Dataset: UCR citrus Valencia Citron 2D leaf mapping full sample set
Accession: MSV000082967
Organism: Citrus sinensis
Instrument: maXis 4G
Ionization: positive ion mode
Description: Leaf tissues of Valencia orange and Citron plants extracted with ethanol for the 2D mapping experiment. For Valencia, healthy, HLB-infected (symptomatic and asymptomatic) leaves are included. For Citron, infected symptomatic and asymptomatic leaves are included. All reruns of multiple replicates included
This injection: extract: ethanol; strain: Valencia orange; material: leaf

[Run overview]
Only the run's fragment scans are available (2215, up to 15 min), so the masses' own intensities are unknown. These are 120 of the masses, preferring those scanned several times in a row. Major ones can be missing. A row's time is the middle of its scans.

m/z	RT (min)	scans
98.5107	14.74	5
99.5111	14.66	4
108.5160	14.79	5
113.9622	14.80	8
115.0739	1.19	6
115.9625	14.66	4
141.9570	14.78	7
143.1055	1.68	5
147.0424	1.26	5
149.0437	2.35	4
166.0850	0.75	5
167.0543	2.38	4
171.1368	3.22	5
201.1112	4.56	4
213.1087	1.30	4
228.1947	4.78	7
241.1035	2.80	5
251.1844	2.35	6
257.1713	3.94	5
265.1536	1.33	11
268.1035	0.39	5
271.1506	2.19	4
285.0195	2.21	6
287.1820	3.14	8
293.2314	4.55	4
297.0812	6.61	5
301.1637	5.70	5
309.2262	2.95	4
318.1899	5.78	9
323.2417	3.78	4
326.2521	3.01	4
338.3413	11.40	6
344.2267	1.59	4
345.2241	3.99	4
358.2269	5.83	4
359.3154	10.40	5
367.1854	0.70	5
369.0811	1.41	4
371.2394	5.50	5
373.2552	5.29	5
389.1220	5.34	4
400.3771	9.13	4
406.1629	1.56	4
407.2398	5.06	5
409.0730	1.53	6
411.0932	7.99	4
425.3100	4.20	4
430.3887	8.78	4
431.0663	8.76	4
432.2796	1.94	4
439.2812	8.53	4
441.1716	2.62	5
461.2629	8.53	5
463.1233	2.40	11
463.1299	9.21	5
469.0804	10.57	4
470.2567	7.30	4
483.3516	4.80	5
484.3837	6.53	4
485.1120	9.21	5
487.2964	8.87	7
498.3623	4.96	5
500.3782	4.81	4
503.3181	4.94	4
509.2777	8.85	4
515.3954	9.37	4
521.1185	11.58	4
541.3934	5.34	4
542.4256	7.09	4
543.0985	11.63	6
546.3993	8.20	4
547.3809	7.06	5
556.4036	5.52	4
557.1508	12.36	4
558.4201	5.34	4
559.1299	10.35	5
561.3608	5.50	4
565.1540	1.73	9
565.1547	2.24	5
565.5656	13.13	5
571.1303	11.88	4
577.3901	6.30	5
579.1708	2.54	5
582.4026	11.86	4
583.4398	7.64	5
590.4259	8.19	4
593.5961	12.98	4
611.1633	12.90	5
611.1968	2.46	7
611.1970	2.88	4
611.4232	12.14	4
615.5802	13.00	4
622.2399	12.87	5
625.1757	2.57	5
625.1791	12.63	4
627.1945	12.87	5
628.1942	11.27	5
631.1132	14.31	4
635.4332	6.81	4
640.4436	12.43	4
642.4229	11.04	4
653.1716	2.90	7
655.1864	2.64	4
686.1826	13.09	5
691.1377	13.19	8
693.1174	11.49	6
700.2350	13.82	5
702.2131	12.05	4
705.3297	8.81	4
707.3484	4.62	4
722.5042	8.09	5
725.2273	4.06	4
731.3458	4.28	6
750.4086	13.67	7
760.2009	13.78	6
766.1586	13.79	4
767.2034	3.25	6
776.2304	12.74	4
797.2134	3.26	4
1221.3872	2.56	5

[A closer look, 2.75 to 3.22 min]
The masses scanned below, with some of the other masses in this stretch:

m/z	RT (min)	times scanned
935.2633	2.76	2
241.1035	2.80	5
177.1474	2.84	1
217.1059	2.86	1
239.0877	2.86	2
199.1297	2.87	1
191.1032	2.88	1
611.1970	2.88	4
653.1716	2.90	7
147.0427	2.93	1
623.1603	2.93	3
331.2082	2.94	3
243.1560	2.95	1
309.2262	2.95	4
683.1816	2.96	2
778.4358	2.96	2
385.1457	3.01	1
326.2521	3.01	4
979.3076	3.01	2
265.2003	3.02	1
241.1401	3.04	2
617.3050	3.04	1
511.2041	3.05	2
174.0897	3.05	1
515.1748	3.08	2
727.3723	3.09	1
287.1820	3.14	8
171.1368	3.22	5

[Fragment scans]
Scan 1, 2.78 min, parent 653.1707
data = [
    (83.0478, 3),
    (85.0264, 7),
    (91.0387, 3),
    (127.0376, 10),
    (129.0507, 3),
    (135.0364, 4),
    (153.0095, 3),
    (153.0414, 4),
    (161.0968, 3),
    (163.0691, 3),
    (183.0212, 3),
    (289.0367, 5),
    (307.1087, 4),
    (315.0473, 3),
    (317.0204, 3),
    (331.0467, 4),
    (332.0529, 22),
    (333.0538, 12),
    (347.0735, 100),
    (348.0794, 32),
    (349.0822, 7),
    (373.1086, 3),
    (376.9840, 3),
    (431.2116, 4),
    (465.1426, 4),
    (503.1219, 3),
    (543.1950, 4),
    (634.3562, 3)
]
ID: Ion C29H33O17+, likely [M+H]+ of C29H32O17; structure open.
Assigned peaks:
127.0376 = C6H7O3+
307.1087 = C23H15O+
331.0467 = C16H11O8+
347.0735 = C17H15O8+
Possible structures for C29H32O17 [M+H]+ (probability):
COc1cc(-c2oc3c(OC)c(O)cc(O)c3c(=O)c2OC2OC(COC(=O)CC(C)(O)CC(=O)O)C(O)C(O)C2O)ccc1O: 29%
COc1cc(-c2oc3cc(O)c(OC)c(O)c3c(=O)c2OC2OC(COC(=O)CC(C)(O)CC(=O)O)C(O)C(O)C2O)ccc1O (in silico): 7%
none of these: 64%

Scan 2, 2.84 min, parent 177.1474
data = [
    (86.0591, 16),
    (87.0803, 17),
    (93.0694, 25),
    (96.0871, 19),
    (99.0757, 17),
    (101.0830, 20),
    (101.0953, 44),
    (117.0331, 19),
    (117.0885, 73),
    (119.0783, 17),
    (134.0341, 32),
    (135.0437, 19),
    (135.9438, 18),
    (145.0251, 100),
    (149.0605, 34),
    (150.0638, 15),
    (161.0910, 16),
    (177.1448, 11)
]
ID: Unknown.

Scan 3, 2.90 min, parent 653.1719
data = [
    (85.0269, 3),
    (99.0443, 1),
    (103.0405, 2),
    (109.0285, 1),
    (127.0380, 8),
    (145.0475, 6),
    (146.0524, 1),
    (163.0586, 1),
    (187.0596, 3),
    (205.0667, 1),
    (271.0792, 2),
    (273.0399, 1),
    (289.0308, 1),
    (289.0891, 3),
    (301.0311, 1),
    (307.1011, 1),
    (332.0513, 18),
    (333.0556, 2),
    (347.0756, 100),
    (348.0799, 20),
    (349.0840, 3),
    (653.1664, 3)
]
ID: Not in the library, but it fragments like Spinacetin 3-gentiobioside (COc1cc(-c2oc3cc(O)c(OC)c(O)c3c(=O)c2OC2OC(COC3OC(CO)C(O)C(O)C3O)C(O)C(O)C2O)ccc1O) offset by -18.0106 = -H2O. Ion formula C29H33O17+. Most simply water lost: an anhydro form, or an in-source dehydration ion of the same compound, position undetermined. The formula is firmer than the structure.
Assigned peaks:
85.0269 = C4H5O2+
109.0285 = C6H5O2+
127.0380 = C6H7O3+
163.0586 = C6H11O5+
273.0399 = C14H9O6+
347.0756 = C17H15O8+
653.1664 = C29H33O17+ (precursor)

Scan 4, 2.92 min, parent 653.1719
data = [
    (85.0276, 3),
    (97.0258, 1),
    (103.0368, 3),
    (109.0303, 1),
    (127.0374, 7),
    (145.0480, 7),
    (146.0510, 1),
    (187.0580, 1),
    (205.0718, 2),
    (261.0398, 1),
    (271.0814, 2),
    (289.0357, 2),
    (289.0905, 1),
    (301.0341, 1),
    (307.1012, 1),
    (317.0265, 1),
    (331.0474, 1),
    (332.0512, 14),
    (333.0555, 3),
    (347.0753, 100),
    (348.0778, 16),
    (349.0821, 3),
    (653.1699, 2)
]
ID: Composition C29H33O17+; not identified further.
Assigned peaks:
127.0374 = C6H7O3+
145.0480 = C6H9O4+
347.0753 = C17H15O8+
653.1699 = C29H33O17+ (precursor)

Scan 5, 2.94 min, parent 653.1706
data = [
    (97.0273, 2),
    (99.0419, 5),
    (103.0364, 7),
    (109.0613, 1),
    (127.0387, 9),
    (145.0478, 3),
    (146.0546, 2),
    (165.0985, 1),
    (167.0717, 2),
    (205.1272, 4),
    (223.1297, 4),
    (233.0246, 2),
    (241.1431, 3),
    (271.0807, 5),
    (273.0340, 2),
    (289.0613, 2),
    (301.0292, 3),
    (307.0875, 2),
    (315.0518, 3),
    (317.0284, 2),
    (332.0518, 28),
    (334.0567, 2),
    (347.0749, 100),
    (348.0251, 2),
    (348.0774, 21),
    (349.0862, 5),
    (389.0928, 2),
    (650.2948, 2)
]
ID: Composition C29H33O17+; not identified further.
Assigned peaks:
127.0387 = C6H7O3+
271.0807 = C12H15O7+
347.0749 = C17H15O8+
349.0862 = C24H13O3+

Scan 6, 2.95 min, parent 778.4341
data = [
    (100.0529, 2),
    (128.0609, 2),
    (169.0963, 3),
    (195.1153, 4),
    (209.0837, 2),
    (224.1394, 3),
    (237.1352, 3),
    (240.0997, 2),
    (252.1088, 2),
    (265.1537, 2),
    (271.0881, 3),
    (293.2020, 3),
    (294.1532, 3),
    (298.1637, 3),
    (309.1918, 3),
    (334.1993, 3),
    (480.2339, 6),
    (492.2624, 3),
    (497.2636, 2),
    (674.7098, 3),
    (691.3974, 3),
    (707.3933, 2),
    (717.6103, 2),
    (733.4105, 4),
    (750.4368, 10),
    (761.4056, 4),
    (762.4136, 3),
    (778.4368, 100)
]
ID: Neutral losses: NH3 to 761.4056, CO to 750.4368, CH3NO to 733.4105.

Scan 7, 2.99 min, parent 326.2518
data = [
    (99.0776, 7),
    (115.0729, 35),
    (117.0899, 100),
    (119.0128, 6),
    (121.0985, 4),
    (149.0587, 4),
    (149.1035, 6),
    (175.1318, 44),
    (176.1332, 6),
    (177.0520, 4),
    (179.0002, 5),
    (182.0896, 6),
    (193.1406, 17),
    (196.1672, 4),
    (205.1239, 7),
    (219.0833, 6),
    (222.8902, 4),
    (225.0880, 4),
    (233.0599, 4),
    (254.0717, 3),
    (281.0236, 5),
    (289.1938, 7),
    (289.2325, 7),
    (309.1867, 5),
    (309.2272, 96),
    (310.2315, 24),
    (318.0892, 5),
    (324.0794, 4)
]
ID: Tentatively PPG (5), CC(O)COC(C)COC(C)COC(C)COC(C)CO or a related isomer (C15H32O6, [M+NH4]+). A better scan would help confirm this.
Assigned peaks:
117.0899 = C6H13O2+
175.1318 = C9H19O3+
309.2272 = C15H33O6+
Possible structures for C15H32O6 [M+NH4]+ (probability):
PPG (5), CC(O)COC(C)COC(C)COC(C)COC(C)CO: 30%
OCCCOCCCOCCCOCCCOCCCO: 20%
CC(O)COCC(C)OCC(C)OCC(C)OCC(C)O (in silico): 5%
CC(O)COC(C)COCC(C)OCC(C)OCC(C)O: 4%
CC(O)COCC(C)OC(C)COCC(C)OC(C)CO: 3%
none of these: 38%

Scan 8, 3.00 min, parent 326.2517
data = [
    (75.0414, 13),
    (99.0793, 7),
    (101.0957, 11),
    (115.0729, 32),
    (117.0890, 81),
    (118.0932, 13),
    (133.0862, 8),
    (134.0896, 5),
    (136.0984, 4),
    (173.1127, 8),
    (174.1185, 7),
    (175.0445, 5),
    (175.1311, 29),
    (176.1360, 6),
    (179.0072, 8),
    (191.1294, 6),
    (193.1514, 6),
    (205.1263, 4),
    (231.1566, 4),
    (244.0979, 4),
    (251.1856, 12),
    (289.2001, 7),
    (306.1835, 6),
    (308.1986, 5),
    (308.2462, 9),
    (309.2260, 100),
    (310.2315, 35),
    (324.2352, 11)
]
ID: Composition C15H36NO6+; not identified further. A better scan would help confirm this. Much of the strong signal is not assigned to this ion.

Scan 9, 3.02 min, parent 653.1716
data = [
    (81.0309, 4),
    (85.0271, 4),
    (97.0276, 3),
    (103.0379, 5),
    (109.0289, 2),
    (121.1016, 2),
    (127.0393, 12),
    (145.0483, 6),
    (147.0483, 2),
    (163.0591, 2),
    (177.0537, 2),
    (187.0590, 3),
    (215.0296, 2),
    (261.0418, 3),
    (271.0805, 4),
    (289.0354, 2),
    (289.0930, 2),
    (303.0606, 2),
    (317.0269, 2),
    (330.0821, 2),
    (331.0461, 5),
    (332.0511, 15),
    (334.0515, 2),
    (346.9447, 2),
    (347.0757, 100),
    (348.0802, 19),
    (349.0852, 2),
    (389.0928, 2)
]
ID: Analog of Spinacetin 3-gentiobioside (COc1cc(-c2oc3cc(O)c(OC)c(O)c3c(=O)c2OC2OC(COC3OC(CO)C(O)C(O)C3O)C(O)C(O)C2O)ccc1O); mass difference -18.0106, -H2O. That gives C29H33O17+. Treat the relationship as a lead only.
Assigned peaks:
85.0271 = C4H5O2+
97.0276 = C5H5O2+
109.0289 = C6H5O2+
127.0393 = C6H7O3+
145.0483 = C6H9O4+
163.0591 = C6H11O5+
289.0354 = C14H9O7+
317.0269 = C15H9O8+
331.0461 = C16H11O8+
347.0757 = C17H15O8+

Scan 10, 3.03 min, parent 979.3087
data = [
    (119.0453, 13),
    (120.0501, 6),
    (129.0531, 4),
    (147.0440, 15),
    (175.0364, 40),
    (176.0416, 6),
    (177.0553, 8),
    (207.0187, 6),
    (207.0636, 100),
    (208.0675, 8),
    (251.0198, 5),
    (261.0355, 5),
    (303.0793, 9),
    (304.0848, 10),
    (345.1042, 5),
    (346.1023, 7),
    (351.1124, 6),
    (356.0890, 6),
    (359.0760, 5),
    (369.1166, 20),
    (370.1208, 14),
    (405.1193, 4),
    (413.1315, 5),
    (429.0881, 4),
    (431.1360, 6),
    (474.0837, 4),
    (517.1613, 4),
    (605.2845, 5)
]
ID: Ion C45H55O24+, likely [M+H]+ of C45H54O24; structure open.
Assigned peaks:
129.0531 = C6H9O3+
147.0440 = C9H7O2+
177.0553 = C10H9O3+
207.0636 = C11H11O4+
251.0198 = C11H7O7+
345.1042 = C11H21O12+
351.1124 = C10H23O13+
359.0760 = C18H15O8+
369.1166 = C17H21O9+
413.1315 = C33H17+
605.2845 = C39H41O6+

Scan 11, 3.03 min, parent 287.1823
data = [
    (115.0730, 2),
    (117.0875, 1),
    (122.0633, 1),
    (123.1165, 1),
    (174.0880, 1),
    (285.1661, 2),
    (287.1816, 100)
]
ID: Composition C13H28NaO5+; not identified further. This ion alone may not settle the call.

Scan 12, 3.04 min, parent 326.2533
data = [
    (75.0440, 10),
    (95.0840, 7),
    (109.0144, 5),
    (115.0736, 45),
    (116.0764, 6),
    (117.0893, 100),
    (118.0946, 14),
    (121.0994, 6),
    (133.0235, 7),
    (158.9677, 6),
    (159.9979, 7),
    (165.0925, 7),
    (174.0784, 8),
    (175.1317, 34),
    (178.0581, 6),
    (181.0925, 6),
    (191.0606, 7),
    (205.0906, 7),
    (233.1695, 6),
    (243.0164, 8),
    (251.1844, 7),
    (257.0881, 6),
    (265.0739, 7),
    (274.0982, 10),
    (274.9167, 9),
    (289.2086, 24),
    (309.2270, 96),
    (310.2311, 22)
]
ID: Tentatively PPG (5), CC(O)COC(C)COC(C)COC(C)COC(C)CO or a related isomer (C15H32O6, [M+NH4]+). A better scan would help confirm this.
Assigned peaks:
75.0440 = C3H7O2+
95.0840 = C7H11+
117.0893 = C6H13O2+
121.0994 = C9H13+
175.1317 = C9H19O3+
251.1844 = C12H27O5+
309.2270 = C15H33O6+
Possible structures for C15H32O6 [M+NH4]+ (probability):
PPG (5), CC(O)COC(C)COC(C)COC(C)COC(C)CO: 30%
OCCCOCCCOCCCOCCCOCCCO: 20%
CC(O)COCC(C)OCC(C)OCC(C)OCC(C)O (in silico): 5%
CC(O)COC(C)COCC(C)OCC(C)OCC(C)O: 4%
CC(O)COCC(C)OC(C)COCC(C)OC(C)CO: 3%
none of these: 38%

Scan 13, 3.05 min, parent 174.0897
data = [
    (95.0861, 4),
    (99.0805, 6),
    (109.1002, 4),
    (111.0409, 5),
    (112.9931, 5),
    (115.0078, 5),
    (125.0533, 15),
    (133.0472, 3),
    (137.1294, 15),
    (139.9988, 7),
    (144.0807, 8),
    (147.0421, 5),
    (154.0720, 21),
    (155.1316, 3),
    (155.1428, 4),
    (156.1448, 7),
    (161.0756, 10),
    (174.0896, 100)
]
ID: Fragments with one fitting formula: 144.0807 C10H10N+, 95.0861 C7H11+.

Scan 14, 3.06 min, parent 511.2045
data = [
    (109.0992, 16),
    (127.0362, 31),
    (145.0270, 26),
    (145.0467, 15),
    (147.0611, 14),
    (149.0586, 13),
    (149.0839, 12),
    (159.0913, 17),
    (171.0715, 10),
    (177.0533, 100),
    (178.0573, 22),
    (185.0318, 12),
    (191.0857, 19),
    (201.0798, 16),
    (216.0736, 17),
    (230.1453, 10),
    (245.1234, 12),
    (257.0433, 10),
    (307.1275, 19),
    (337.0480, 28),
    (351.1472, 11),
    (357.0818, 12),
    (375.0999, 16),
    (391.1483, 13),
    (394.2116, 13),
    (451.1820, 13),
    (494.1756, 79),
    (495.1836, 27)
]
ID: Neutral losses: NH3 to 494.1756, C2H4O2 to 451.1820.

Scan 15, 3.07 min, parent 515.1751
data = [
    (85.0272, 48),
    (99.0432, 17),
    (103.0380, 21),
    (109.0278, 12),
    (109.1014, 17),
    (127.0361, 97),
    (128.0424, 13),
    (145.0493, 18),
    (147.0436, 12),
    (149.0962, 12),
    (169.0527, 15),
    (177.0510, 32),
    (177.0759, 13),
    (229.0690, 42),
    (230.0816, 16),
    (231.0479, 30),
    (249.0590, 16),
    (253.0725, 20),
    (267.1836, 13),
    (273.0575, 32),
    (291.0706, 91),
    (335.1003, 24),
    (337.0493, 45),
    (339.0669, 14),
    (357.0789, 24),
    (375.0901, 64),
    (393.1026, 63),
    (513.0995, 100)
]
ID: Ion C23H31O13+, likely [M+H]+ of C23H30O13; structure open.
Assigned peaks:
85.0272 = C4H5O2+
99.0432 = C5H7O2+
103.0380 = C4H7O3+
109.0278 = C6H5O2+
109.1014 = C8H13+
145.0493 = C6H9O4+
147.0436 = C9H7O2+
149.0962 = C10H13O+
177.0759 = C7H13O5+
229.0690 = C10H13O6+
231.0479 = C9H11O7+
249.0590 = C9H13O8+
273.0575 = C11H13O8+
291.0706 = C11H15O9+
357.0789 = C15H17O10+
375.0901 = C15H19O11+
393.1026 = C15H21O12+

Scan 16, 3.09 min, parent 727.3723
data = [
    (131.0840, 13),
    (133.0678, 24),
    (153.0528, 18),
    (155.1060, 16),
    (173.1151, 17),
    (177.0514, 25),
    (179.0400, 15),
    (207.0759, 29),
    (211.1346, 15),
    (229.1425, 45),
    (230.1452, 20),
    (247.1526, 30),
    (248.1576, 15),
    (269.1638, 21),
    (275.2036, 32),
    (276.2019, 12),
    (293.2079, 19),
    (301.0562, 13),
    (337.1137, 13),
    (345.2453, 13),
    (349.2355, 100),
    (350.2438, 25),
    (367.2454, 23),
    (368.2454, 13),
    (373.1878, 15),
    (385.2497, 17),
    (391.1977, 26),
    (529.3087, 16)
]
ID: No confident match or formula.

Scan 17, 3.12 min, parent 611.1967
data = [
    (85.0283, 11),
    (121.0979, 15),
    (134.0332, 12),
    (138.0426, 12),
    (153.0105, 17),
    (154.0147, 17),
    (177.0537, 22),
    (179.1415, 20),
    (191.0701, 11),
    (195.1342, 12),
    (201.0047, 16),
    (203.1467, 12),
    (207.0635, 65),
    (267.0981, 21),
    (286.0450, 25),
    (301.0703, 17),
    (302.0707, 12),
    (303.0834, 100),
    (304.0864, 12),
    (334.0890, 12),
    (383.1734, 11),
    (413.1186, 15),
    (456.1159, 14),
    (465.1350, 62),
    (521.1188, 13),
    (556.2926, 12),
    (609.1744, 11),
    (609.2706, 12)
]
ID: Tentatively Hesperidin, COc1ccc(C2CC(=O)c3c(O)cc(OC4OC(COC5OC(C)C(O)C(O)C5O)C(O)C(O)C4O)cc3O2)cc1O or a related isomer (C28H34O15, [M+H]+).
Assigned peaks:
85.0283 = C4H5O2+
177.0537 = C10H9O3+
179.1415 = C12H19O+
191.0701 = C11H11O3+
207.0635 = C11H11O4+
301.0703 = C16H13O6+
303.0834 = C16H15O6+
413.1186 = C22H21O8+
465.1350 = C22H25O11+

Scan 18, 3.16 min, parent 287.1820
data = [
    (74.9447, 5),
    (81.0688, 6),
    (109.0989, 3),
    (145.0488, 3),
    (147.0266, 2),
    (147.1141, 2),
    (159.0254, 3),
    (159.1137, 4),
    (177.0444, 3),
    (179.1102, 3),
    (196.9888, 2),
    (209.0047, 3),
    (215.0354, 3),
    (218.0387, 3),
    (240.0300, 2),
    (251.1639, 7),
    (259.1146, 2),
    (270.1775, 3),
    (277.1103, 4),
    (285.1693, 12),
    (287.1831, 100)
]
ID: Tentative composition C13H28NaO5+. This ion alone may not settle the call.

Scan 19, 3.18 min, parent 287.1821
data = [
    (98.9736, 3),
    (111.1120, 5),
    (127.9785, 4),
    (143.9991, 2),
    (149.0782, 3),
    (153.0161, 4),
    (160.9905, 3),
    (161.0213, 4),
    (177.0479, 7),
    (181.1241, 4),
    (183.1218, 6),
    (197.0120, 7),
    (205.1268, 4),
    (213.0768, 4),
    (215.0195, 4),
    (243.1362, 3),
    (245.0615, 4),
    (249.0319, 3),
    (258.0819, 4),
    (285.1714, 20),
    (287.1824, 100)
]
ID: Tentative composition C13H28NaO5+. This ion alone may not settle the call.

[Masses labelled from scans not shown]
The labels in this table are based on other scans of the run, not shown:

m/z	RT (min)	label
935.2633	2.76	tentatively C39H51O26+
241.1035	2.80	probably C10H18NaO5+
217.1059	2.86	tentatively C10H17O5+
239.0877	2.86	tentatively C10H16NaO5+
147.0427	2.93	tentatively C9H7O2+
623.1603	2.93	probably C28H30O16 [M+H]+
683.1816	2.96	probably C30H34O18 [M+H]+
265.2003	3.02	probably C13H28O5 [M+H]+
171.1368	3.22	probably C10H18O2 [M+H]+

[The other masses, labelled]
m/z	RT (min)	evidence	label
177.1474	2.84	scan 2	no label
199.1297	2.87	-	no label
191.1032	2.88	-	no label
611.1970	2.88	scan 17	tentatively Hesperidin or an isomer, C28H34O15 [M+H]+
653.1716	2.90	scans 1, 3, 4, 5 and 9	probably C29H32O17 [M+H]+
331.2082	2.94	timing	probably [M+Na]+ of the molecule that gives 326.2521 (tentatively PPG (5) or an isomer), usually a lab contaminant
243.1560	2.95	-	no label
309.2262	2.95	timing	probably [M+H]+ of the molecule that gives 326.2521 (tentatively PPG (5) or an isomer), usually a lab contaminant
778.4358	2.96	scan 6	no label
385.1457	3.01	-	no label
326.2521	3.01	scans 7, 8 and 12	tentatively PPG (5) or an isomer, C15H32O6 [M+NH4]+, usually a lab contaminant
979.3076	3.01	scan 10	probably C45H54O24 [M+H]+
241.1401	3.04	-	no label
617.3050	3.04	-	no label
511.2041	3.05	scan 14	no label
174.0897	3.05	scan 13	no label
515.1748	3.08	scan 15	probably C23H30O13 [M+H]+
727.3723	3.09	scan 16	no label
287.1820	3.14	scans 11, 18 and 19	probably C13H28NaO5+

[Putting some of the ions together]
- At 3.01 min, 3 masses probably come from one molecule, tentatively PPG (5) or an isomer (C15H32O6), usually a lab contaminant: 326.2521 [M+NH4]+, 309.2262 [M+H]+ and 331.2082 [M+Na]+.